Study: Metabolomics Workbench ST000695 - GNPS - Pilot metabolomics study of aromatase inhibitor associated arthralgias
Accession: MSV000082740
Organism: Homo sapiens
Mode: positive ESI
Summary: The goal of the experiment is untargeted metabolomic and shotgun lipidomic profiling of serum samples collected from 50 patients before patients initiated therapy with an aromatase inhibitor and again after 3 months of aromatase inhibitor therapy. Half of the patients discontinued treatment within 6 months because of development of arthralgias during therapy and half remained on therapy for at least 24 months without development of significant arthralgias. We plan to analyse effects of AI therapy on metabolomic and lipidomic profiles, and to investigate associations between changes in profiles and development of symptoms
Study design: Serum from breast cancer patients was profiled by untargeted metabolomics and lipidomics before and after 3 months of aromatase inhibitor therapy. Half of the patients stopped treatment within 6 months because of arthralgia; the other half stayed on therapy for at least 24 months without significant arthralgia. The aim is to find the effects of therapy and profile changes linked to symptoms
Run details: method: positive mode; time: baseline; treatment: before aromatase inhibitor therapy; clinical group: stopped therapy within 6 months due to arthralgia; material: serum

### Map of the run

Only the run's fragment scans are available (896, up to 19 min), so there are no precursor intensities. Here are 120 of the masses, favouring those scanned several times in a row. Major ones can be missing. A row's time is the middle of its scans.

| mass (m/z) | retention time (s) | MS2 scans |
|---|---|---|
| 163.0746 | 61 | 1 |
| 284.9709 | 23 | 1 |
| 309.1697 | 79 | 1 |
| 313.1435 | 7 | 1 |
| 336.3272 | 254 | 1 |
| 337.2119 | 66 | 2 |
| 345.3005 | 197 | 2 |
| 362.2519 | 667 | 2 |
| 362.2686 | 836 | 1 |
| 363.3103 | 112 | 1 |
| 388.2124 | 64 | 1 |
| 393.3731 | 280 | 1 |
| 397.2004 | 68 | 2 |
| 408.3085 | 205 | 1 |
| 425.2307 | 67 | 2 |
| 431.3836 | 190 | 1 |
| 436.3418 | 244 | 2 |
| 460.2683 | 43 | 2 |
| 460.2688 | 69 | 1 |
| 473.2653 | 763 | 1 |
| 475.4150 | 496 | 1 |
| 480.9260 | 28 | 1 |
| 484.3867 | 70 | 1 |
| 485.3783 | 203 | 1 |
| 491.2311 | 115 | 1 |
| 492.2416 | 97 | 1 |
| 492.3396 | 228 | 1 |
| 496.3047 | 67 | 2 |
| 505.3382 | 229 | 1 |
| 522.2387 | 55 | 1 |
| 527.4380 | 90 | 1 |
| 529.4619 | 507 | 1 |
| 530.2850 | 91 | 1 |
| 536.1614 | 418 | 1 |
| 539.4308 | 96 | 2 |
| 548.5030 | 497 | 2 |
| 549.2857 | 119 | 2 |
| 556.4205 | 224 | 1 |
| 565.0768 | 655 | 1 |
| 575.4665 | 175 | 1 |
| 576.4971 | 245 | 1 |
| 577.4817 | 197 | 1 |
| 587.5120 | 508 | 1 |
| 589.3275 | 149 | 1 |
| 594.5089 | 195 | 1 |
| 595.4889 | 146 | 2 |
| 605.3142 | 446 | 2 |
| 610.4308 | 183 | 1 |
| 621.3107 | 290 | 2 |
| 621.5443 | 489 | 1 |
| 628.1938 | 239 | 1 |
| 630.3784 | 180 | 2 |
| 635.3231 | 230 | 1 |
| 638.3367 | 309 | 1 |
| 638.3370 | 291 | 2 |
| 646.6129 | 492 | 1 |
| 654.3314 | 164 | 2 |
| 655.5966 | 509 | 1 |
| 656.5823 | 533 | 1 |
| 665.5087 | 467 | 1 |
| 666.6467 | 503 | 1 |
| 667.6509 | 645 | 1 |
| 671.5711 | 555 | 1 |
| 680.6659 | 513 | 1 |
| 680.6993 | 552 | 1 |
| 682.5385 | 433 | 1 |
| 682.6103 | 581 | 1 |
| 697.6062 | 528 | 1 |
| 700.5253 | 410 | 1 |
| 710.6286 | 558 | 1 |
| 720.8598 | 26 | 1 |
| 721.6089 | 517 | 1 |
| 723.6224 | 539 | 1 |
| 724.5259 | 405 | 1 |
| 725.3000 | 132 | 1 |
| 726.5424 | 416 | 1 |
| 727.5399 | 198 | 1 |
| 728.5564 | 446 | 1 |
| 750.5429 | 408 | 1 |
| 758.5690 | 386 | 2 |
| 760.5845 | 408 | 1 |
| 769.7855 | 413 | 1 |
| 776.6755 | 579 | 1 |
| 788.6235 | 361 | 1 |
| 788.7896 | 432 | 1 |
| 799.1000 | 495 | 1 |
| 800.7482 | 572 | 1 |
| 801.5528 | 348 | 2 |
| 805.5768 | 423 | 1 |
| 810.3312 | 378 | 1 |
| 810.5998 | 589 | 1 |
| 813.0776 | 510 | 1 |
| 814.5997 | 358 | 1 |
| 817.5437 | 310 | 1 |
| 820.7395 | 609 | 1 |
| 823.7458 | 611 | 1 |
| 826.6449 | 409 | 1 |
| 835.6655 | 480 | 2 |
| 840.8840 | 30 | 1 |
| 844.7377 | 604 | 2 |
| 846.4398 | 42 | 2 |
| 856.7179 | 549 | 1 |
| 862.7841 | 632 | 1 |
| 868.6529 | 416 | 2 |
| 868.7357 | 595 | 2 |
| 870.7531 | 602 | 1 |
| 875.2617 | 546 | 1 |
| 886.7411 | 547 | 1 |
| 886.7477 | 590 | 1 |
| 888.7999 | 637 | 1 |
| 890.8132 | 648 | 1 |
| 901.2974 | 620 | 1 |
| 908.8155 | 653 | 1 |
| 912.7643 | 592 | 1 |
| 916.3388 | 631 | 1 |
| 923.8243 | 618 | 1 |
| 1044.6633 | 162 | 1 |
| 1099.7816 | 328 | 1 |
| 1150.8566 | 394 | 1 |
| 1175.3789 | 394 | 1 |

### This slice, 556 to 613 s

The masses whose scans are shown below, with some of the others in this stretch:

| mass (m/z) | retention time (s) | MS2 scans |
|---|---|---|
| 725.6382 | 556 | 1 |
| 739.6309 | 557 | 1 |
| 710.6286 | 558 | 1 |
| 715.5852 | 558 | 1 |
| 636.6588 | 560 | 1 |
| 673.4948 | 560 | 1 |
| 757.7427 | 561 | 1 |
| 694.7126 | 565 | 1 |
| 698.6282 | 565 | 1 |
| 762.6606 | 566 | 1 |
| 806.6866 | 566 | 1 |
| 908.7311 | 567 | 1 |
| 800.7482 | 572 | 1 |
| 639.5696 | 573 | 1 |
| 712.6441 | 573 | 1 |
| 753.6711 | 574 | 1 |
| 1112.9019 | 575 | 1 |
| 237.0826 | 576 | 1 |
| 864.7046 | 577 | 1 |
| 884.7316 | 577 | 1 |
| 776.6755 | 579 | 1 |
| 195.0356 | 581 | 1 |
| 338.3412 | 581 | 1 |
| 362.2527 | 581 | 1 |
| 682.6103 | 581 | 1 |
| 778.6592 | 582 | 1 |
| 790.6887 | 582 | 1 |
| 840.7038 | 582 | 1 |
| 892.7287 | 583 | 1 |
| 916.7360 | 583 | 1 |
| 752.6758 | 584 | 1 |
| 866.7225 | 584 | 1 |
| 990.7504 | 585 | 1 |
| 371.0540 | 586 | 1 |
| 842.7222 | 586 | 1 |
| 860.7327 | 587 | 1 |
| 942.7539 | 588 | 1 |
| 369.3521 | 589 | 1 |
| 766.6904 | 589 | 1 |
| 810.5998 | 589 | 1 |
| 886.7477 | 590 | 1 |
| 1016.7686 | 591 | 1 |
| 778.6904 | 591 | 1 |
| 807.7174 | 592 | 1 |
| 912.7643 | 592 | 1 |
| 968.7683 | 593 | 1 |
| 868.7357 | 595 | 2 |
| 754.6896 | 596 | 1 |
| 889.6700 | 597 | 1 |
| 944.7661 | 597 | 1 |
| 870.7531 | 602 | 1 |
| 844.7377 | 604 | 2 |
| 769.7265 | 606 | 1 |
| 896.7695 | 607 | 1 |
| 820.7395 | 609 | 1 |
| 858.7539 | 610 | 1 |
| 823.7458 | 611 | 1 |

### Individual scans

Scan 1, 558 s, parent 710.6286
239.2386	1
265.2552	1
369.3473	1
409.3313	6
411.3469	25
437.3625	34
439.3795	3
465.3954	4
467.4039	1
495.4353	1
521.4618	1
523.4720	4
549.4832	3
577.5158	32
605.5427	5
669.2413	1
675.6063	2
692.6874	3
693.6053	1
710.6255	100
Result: Lipid: TG 40:1 (C43H80O6, [M+NH4]+).
Peak assignments:
710.6255 = precursor
577.5158 = C37H69O4+
523.4720 = C33H63O4+
465.3954 = C29H53O4+
439.3795 = C27H51O4+
437.3625 = C27H49O4+
411.3469 = C25H47O4+
409.3313 = C25H45O4+

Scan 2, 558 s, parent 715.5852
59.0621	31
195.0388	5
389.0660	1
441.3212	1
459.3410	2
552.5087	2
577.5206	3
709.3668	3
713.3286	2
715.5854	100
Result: Elutes with scan 1, and the two masses fit one molecule, C43H80O6, as [M+NH4]+ there and [M+Na]+ here. The ion is then C43H80NaO6+.

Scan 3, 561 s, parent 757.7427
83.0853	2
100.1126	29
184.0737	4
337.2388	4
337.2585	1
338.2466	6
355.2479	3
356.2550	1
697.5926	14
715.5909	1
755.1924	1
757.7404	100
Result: Low-mass fragments fit 100.1126 C6H14N+, 83.0853 C6H11+. No confident formula. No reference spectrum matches.

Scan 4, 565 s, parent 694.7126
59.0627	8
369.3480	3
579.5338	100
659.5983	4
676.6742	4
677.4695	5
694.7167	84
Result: Likely inorganic or metal-containing ion. (p = 0.80)

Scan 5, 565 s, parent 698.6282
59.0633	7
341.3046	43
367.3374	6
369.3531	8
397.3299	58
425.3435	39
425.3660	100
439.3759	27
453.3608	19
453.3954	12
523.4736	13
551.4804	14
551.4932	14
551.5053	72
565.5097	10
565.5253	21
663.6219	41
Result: Ion formula C42H84NO6+; adduct and structure open. (p = 1.00). Likely class: Glycerolipids.
Peak assignments:
565.5253 = C39H67NO+•
551.5053 = C35H67O4+
523.4736 = C33H63O4+
453.3954 = C28H53O4+
439.3759 = C27H51O4+
397.3299 = C24H45O4+
369.3531 = C27H45+
367.3374 = C27H43+
341.3046 = C21H41O3+

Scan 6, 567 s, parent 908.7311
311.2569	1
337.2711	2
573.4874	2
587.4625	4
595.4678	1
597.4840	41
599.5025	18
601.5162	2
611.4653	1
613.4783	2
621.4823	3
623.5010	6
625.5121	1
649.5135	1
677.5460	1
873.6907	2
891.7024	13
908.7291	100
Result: Ion formula C57H98NO7+; adduct and structure open.

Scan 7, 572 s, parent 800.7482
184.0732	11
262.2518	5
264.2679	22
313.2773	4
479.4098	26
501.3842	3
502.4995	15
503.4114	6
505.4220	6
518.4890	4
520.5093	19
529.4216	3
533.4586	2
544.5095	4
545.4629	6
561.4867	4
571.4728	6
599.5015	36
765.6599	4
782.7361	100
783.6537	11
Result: Likely formula C52H97NO4 ([M+H]+, ion C52H98NO4+). (p = 0.87).
Peak assignments:
782.7361 = C52H96NO3+
561.4867 = C36H65O4+
520.5093 = C34H66NO2+
503.4114 = C32H55O4+
502.4995 = C34H64NO+
479.4098 = C30H55O4+
264.2679 = C18H34N+
262.2518 = C18H32N+
Candidates for C52H97NO4 [M+H]+, with the chance of each:
CCCCCC=CCC=CCCCCCCCC(=O)OCC(NC(=O)CCCCCCCCCCCCCCC)C(O)C=CCCCCCCCCCCCCC (in silico), p=0.18
not listed, p=0.82

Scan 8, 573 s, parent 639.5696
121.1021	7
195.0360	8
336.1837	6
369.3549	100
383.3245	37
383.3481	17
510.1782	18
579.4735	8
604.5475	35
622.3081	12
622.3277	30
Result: Best ion formula, uncertain: C43H75O3+. This ion alone may not settle the call.

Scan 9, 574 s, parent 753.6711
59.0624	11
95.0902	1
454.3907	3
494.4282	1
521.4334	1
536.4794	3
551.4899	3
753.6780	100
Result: Ion formula C45H89N2O6+; adduct and structure open. This ion alone may not settle the call.

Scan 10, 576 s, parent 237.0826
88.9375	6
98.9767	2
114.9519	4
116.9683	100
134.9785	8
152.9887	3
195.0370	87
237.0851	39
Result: Likely inorganic or metal-containing ion. (p = 0.93)

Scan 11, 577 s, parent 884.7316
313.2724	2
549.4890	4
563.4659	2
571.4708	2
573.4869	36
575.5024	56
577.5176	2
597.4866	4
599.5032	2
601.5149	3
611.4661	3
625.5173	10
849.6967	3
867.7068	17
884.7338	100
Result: Best ion formula, uncertain: C55H98NO7+.
Peak assignments:
884.7338 = precursor
867.7068 = C55H95O7+
849.6967 = C55H93O6+
625.5173 = C41H69O4+
611.4661 = C39H63O5+
599.5032 = C39H67O4+
597.4866 = C39H65O4+
575.5024 = C37H67O4+
573.4869 = C37H65O4+
571.4708 = C37H63O4+
563.4659 = C35H63O5+
549.4890 = C35H65O4+

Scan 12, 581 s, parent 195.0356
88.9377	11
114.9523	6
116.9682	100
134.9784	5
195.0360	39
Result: Likely inorganic or metal-containing ion. (p = 0.80)

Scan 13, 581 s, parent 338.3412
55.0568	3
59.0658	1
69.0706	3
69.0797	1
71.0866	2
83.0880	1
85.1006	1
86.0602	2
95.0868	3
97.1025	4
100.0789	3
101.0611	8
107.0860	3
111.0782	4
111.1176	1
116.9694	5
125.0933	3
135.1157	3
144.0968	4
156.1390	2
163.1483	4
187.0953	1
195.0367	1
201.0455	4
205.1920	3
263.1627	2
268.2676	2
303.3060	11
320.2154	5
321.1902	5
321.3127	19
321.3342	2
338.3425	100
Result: Ion formula C22H44NO+; adduct and structure open.

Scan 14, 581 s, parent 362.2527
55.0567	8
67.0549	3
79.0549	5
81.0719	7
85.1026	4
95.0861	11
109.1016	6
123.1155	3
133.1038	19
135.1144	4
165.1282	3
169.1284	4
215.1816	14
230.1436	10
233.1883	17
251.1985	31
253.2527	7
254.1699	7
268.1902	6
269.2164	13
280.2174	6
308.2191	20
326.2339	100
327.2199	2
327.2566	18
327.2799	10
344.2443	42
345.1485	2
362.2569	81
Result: Likely formula C18H35NO6 ([M+H]+, ion C18H36NO6+). (p = 0.85). Likely class: Carboxylic acids and derivatives. A better scan would help confirm this.
Peak assignments:
362.2569 = precursor
344.2443 = C18H34NO5+
326.2339 = C18H32NO4+
268.1902 = C15H26NO3+
253.2527 = C17H33O+
109.1016 = C8H13+
95.0861 = C7H11+
79.0549 = C6H7+
Candidates for C18H35NO6 [M+H]+, with the chance of each:
O=C(O)CNC(=O)CCCCCCCC(O)C(O)CCCCCCO (in silico), p=0.14
not listed, p=0.86

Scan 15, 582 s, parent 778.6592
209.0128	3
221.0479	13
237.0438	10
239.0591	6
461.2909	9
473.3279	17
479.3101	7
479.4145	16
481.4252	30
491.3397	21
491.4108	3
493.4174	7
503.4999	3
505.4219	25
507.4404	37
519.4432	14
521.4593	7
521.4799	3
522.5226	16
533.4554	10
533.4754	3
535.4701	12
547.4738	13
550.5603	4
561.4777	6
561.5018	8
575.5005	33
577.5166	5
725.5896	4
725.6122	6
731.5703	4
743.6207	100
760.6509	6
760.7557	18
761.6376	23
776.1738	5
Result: Losses from the precursor: NH3 to 761.6376, H2O + NH3 to 743.6207. No confident formula. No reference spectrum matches.

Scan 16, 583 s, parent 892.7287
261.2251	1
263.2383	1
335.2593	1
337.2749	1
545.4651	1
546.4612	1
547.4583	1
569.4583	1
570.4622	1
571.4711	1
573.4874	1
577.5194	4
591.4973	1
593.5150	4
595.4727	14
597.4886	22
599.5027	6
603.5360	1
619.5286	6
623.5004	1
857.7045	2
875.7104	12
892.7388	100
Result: Best ion formula, uncertain: C57H96NO6+.

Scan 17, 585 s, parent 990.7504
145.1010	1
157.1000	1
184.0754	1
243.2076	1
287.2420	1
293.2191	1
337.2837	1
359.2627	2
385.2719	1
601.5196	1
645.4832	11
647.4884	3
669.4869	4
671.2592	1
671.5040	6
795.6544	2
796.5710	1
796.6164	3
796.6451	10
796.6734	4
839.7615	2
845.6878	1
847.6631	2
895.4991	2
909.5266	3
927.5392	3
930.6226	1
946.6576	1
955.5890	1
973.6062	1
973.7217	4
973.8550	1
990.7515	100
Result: Best ion formula, uncertain: C65H100NO6+. (p = 0.76). Likely class: Glycerolipids.
Peak assignments:
990.7515 = precursor
847.6631 = C58H87O4+
796.6734 = C58H86N+
796.6164 = C57H80O2+•
795.6544 = C51H87O6+
671.5040 = C45H67O4+
669.4869 = C45H65O4+
601.5196 = C39H69O4+
385.2719 = C25H37O3+
359.2627 = C26H33N+•
184.0754 = C12H10NO+
145.1010 = C11H13+

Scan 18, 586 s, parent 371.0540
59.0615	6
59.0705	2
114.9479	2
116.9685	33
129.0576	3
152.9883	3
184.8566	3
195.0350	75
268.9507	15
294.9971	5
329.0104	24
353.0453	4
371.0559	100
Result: Likely metal adduct ion. (p = 0.78)

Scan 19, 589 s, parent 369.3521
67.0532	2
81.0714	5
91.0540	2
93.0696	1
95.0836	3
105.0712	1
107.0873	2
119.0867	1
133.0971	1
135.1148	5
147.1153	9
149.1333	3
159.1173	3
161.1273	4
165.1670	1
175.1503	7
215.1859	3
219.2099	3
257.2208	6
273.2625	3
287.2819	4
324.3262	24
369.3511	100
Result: Best ion formula, uncertain: C27H45+.

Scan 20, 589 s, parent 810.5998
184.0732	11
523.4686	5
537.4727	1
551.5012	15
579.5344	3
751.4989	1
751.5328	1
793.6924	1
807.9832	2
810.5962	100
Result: Probably PC 38:4, C46H84NO8P, as [M+H]+. (p = 0.84).
Peak assignments:
810.5962 = precursor
751.5328 = C43H76O8P+
579.5344 = C37H71O4+
551.5012 = C35H67O4+
184.0732 = C5H15NO4P+

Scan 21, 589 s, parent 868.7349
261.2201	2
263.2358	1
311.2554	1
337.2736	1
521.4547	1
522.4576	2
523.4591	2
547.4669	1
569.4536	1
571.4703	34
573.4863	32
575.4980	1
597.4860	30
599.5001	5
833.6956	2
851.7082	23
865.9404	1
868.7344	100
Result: [M+NH4]+ of TG 52:6, C55H94O6 (rule-based lipid annotation).
Peak assignments:
868.7344 = precursor
851.7082 = C55H95O6+
599.5001 = C39H67O4+
597.4860 = C39H65O4+
573.4863 = C37H65O4+
571.4703 = C37H63O4+
261.2201 = C18H29O+

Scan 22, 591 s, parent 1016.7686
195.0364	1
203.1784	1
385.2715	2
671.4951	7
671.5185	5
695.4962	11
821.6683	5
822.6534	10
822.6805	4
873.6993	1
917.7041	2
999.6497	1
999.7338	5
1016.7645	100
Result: Best ion formula, uncertain: C67H102NO6+. The call may need more than this one scan. (p = 0.68).
Peak assignments:
1016.7645 = precursor
917.7041 = C62H93O5+
873.6993 = C57H93O6+
822.6805 = C56H88NO3+
822.6534 = C59H84NO+
821.6683 = C53H89O6+
695.4962 = C46H65NO4+•
671.5185 = C49H67O+
671.4951 = C44H65NO4+•
385.2715 = C25H37O3+
203.1784 = C15H23+

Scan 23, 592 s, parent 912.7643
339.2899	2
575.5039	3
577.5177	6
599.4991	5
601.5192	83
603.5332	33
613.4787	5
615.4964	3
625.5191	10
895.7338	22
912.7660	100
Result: Best ion formula, uncertain: C57H102NO7+.
Peak assignments:
912.7660 = precursor
895.7338 = C57H99O7+
625.5191 = C41H69O4+
603.5332 = C39H71O4+
601.5192 = C39H69O4+
577.5177 = C37H69O4+

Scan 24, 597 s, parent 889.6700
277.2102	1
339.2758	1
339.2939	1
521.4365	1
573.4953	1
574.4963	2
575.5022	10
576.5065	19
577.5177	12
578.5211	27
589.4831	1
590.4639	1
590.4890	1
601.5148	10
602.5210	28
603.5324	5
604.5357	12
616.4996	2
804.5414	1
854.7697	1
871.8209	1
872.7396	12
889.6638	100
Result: Appears at about the same time as scan 21, and the two masses fit one molecule, C55H94O6, as [M+NH4]+ there and [M+K]+ here. So this ion is probably C55H94KO6+.
Peak assignments:
889.6638 = precursor
604.5357 = C41H73K+•
603.5324 = C39H71O4+
602.5210 = C41H71K+•
601.5148 = C41H70K+
589.4831 = C37H65O5+
578.5211 = C39H71K+•
577.5177 = C37H69O4+
576.5065 = C39H69K+•
575.5022 = C37H67O4+

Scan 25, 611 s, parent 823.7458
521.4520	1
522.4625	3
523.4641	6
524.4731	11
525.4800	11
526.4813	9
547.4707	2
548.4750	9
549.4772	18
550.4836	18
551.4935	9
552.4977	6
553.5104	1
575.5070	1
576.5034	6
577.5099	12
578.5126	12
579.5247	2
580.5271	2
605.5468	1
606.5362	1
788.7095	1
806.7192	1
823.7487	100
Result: Best ion formula, uncertain: C50H99N2O6+. (p = 0.58).
Peak assignments:
823.7487 = precursor
806.7192 = C50H96NO6+
580.5271 = C36H70NO4+
578.5126 = C36H68NO4+
577.5099 = C36H67NO4+•
552.4977 = C34H66NO4+
550.4836 = C34H64NO4+
549.4772 = C34H63NO4+•
547.4707 = C30H63N2O6+
526.4813 = C32H64NO4+
521.4520 = C28H61N2O6+

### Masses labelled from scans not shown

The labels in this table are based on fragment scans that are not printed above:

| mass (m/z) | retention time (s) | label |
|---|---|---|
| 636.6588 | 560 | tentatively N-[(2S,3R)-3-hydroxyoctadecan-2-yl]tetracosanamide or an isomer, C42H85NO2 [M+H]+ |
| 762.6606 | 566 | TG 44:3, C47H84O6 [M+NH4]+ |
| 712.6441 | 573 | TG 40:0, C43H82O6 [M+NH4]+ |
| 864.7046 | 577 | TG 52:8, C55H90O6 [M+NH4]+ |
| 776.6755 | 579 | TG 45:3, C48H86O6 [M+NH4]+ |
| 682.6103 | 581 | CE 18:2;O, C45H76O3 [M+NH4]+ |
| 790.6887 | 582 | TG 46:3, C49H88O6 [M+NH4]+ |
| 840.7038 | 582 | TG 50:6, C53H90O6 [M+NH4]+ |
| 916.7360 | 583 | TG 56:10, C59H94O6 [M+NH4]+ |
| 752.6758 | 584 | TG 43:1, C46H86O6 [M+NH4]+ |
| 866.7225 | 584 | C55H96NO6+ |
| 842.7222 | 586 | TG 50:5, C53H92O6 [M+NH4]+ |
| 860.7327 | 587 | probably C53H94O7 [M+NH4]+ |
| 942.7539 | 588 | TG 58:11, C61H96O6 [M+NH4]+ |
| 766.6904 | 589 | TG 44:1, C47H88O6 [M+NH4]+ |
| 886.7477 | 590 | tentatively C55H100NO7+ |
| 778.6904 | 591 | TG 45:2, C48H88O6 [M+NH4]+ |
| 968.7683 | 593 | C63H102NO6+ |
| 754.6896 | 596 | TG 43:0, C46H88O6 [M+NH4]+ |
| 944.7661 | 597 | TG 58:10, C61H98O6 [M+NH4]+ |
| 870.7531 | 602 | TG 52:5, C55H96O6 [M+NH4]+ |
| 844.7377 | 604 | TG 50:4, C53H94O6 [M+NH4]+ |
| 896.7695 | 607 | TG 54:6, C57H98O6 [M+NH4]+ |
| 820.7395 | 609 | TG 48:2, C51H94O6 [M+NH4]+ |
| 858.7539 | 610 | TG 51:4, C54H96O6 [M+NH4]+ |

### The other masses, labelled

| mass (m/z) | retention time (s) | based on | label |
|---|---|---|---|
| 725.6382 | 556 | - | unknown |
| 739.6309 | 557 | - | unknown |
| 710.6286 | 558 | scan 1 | TG 40:1, C43H80O6 [M+NH4]+ |
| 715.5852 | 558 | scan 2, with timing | probably [M+Na]+ of the molecule that gives 710.6286 (TG 40:1) |
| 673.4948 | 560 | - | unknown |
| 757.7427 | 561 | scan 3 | unknown |
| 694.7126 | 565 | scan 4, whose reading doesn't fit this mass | unknown |
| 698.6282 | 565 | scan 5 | C42H84NO6+ |
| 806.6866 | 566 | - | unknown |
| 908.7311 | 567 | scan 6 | probably C57H98NO7+ |
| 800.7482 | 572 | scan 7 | probably C52H97NO4 [M+H]+ |
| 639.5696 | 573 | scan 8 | tentatively C43H75O3+ |
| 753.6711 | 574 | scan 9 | probably C45H89N2O6+ |
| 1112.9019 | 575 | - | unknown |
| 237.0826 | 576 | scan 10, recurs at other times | probably an inorganic or metal-containing ion (perhaps background, or a peak's tail) |
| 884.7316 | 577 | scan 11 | tentatively C55H98NO7+ |
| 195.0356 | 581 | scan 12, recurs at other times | probably an inorganic or metal-containing ion (perhaps background, or a peak's tail) |
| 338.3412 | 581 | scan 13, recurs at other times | probably C22H44NO+ (perhaps background, or a peak's tail) |
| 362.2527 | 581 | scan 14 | probably C18H35NO6 [M+H]+ |
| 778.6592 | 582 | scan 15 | unknown |
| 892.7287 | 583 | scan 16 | perhaps an isotope peak of C57H96NO6+ |
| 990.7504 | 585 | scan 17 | tentatively C65H100NO6+ |
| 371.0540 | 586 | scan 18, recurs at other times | probably a metal adduct ion (perhaps background, or a peak's tail) |
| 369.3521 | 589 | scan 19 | tentatively C27H45+ |
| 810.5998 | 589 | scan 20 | likely PC 38:4, C46H84NO8P [M+H]+ |
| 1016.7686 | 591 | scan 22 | tentatively C67H102NO6+ |
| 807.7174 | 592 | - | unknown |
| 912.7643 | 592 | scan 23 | tentatively C57H102NO7+ |
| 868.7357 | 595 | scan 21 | TG 52:6, C55H94O6 [M+NH4]+ |
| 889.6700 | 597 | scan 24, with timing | probably [M+K]+ of the molecule that gives 868.7357 (TG 52:6) |
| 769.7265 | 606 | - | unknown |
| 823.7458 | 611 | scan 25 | tentatively C50H99N2O6+ |

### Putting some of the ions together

- At 558 s, 2 masses probably come from one molecule, TG 40:1 (C43H80O6): 710.6286 [M+NH4]+ and 715.5852 [M+Na]+.
- At 595 s, 2 masses probably come from one molecule, TG 52:6 (C55H94O6): 868.7357 [M+NH4]+ and 889.6700 [M+K]+.